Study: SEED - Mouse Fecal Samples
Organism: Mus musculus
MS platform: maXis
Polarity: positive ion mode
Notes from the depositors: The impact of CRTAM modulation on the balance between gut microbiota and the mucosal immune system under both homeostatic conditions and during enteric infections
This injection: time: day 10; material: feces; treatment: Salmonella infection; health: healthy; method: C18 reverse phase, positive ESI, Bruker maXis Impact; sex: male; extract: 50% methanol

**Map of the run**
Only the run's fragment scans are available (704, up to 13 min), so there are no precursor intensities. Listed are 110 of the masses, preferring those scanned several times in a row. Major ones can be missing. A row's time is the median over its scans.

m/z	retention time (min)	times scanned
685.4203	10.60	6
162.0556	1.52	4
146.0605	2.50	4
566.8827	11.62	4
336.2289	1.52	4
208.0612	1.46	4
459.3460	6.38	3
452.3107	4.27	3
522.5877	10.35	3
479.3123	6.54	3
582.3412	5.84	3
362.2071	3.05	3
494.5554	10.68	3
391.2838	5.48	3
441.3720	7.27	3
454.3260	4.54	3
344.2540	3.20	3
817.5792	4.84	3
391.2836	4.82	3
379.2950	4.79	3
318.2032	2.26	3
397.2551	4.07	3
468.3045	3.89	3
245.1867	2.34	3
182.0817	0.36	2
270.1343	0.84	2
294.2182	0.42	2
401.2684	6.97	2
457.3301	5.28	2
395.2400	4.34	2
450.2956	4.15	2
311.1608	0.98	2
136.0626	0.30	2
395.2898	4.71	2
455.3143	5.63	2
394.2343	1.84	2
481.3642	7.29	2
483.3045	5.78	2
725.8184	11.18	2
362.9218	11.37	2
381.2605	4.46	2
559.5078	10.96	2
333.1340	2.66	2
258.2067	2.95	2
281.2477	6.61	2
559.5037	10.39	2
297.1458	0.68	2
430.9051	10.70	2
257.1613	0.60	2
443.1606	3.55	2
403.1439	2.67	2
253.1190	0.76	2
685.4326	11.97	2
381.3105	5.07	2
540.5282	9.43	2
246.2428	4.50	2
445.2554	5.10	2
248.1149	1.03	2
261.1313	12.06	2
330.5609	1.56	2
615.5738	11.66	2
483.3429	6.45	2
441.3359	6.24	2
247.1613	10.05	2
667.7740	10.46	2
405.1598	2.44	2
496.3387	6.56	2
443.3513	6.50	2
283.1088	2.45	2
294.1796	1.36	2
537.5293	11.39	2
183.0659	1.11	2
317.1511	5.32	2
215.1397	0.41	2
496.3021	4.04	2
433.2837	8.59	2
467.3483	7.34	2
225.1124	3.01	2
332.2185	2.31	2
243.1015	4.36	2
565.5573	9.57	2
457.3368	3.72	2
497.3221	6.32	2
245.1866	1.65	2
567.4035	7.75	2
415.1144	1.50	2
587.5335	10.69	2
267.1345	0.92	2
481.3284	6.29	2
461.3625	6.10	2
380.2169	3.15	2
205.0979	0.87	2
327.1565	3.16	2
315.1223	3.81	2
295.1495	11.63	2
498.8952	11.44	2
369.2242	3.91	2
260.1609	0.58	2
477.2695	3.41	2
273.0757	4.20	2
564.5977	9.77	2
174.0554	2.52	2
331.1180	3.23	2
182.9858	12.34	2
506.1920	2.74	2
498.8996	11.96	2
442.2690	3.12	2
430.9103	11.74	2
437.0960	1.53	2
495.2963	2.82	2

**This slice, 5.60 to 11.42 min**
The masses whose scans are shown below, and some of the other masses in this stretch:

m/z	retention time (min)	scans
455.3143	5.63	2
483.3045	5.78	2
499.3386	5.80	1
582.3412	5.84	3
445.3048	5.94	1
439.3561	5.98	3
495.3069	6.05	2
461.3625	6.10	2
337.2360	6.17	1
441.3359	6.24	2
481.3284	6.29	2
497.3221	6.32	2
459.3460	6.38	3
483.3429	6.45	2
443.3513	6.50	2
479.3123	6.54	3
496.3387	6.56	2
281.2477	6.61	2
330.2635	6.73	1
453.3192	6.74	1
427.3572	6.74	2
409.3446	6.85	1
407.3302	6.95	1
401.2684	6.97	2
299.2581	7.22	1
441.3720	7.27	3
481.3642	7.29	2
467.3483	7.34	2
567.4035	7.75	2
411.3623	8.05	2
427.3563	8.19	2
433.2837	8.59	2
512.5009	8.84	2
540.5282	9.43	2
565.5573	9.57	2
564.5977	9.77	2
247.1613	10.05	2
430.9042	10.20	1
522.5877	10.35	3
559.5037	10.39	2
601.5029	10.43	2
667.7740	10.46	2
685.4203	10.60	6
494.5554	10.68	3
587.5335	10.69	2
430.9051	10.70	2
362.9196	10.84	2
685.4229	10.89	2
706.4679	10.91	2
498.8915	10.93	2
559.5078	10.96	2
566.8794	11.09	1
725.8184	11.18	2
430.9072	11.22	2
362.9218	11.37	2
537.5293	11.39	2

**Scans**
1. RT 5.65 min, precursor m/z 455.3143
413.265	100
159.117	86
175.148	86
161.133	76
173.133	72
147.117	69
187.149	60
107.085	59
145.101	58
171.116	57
Best ion formula, uncertain: C29H43O4+.
Peak assignments: 107.085: C8H11+; 145.101: C11H13+; 147.117: C11H15+; 159.117: C12H15+; 161.133: C12H17+; 171.116: C13H15+; 173.133: C13H17+; 175.148: C13H19+; 187.149: C14H19+

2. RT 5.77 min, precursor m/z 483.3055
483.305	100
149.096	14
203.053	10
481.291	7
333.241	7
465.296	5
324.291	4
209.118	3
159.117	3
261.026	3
Neutral losses: H2O to 465.296. By mass alone: 159.117 C12H15+.

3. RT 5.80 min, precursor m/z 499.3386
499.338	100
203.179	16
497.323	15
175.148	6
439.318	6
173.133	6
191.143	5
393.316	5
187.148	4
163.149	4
Candidate ion formulas, none certain: C26H47N2O7+ 0.19; C29H48NaO5+ 0.11. Neutral losses: C2H4O2 to 439.318. By mass alone: 173.133 C13H17+, 163.149 C12H19+.

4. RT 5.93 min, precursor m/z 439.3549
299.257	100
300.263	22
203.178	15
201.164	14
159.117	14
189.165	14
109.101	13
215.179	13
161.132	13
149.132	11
The ion is C30H47O2+.

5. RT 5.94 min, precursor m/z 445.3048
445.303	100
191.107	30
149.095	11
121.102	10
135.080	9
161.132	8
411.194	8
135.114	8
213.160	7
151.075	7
By mass alone: 121.102 C9H13+.

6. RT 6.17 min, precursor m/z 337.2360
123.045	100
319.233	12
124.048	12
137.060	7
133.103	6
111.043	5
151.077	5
C20H33O4+; most likely C20H32O4 as [M+H]+. No structure assigned.
Peak assignments: 111.043: C6H7O2+; 123.045: C7H7O2+; 137.060: C8H9O2+; 151.077: C9H11O2+

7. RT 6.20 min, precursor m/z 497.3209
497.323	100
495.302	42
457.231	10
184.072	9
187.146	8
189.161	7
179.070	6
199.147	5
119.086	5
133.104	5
By mass alone: 119.086 C9H11+.

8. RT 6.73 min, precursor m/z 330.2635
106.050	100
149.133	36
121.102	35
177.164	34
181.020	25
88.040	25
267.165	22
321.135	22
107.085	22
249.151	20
Best ion formula, uncertain: C18H36NO4+.
Peak assignments: 88.040: C3H6NO2+; 106.050: C3H8NO3+; 107.085: C8H11+; 121.102: C9H13+; 149.133: C11H17+; 177.164: C13H21+

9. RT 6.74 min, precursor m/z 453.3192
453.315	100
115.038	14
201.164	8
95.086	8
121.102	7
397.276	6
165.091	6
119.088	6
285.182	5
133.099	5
By mass alone: 121.102 C9H13+, 95.086 C7H11+.

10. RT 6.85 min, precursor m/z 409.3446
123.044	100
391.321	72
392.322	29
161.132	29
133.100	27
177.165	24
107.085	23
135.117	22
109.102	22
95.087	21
By mass alone: 109.102 C8H13+, 107.085 C8H11+, 95.087 C7H11+.

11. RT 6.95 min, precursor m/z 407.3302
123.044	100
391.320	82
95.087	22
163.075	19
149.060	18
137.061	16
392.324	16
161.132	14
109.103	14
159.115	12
The ion is C29H43O+. This ion alone may not settle the call. Some main peaks are unassigned, so the spectrum may be mixed.

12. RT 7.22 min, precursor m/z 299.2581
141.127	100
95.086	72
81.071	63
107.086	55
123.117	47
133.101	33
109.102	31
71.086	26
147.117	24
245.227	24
Tentatively 10-Oxooctadecanoic acid, CCCCCCCCC(=O)CCCCCCCCC(=O)O (C18H34O3, [M+H]+). Class: Fatty Acyls.
Peak assignments: 71.086: C5H11+; 81.071: C6H9+; 95.086: C7H11+; 107.086: C8H11+; 109.102: C8H13+; 123.117: C9H15+; 133.101: C10H13+; 141.127: C9H17O+; 147.117: C11H15+; 245.227: C18H29+ loss of 3 H2O
Possible structures for C18H34O3 [M+H]+ (probability): 10-Oxooctadecanoic acid, CCCCCCCCC(=O)CCCCCCCCC(=O)O (65%); none of these (35%)

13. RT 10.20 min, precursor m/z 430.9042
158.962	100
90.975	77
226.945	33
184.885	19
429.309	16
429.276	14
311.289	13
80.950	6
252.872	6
Likely inorganic or metal-containing ion.

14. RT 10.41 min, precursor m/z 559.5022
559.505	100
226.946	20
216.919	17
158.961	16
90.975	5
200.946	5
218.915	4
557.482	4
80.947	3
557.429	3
Likely inorganic or metal-containing ion.

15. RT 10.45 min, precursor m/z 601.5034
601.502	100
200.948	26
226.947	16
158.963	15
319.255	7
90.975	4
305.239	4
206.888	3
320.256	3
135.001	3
Likely inorganic or metal-containing ion.

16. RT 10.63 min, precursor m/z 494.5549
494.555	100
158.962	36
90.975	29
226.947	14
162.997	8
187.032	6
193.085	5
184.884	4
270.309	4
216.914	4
Likely inorganic or metal-containing ion. A better scan would help confirm this.

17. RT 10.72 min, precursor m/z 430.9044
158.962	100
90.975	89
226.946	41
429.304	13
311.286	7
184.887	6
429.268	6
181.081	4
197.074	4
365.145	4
Likely inorganic or metal-containing ion. A better scan would help confirm this.

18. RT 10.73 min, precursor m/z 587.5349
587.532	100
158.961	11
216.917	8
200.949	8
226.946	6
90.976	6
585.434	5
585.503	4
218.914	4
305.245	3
Likely inorganic or metal-containing ion.

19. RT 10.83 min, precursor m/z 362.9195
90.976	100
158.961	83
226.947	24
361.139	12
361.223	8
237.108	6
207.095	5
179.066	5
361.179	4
Likely inorganic or metal-containing ion.

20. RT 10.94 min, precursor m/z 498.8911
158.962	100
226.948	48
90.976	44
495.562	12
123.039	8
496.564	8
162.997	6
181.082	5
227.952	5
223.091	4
Likely inorganic or metal-containing ion.

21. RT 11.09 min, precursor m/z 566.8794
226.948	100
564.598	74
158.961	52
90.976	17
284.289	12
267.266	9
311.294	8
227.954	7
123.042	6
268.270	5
Likely inorganic or metal-containing ion.

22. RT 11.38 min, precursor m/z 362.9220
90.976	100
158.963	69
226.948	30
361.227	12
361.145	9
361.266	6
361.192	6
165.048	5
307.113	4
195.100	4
Likely inorganic or metal-containing ion.

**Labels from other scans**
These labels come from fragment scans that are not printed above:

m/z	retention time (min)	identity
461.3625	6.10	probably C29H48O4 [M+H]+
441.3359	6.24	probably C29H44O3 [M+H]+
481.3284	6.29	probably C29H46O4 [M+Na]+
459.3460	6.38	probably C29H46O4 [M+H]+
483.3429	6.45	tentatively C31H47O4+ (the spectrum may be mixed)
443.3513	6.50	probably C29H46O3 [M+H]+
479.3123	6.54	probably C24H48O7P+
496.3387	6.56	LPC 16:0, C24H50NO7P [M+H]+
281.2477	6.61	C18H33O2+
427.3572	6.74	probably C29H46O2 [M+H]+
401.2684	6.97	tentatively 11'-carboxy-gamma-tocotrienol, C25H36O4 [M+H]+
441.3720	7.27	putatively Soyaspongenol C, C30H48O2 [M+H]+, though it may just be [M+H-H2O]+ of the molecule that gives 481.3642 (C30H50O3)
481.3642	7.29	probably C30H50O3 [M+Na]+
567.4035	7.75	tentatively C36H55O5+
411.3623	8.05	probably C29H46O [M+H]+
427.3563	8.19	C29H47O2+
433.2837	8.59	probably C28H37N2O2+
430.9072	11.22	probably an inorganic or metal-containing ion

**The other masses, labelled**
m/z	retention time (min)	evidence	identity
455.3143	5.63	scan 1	tentatively C29H43O4+
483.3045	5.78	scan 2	unassigned
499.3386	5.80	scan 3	unassigned
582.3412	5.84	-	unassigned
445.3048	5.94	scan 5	unassigned
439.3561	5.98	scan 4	probably C30H47O2+
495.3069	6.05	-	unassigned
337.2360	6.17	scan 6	probably C20H32O4 [M+H]+
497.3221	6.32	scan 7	unassigned
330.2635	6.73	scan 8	tentatively C18H36NO4+
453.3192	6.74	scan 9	unassigned
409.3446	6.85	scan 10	unassigned
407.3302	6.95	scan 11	probably C29H43O+ (the spectrum may be mixed)
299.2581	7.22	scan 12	tentatively 10-Oxooctadecanoic acid, C18H34O3 [M+H]+
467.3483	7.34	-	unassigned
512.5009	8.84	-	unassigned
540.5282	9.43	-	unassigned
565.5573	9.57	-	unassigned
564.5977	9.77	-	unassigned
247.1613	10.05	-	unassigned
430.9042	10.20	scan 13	probably an inorganic or metal-containing ion
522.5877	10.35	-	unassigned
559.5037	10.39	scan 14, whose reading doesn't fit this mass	unassigned
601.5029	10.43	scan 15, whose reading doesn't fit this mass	unassigned
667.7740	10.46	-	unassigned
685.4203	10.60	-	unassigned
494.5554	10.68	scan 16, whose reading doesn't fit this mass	unassigned
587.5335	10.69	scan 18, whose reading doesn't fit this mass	unassigned
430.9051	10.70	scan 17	probably an inorganic or metal-containing ion
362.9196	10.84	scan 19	probably an inorganic or metal-containing ion
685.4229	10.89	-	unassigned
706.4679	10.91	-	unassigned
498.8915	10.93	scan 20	probably an inorganic or metal-containing ion
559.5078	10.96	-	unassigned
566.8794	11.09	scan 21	probably an inorganic or metal-containing ion
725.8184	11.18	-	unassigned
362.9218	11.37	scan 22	probably an inorganic or metal-containing ion
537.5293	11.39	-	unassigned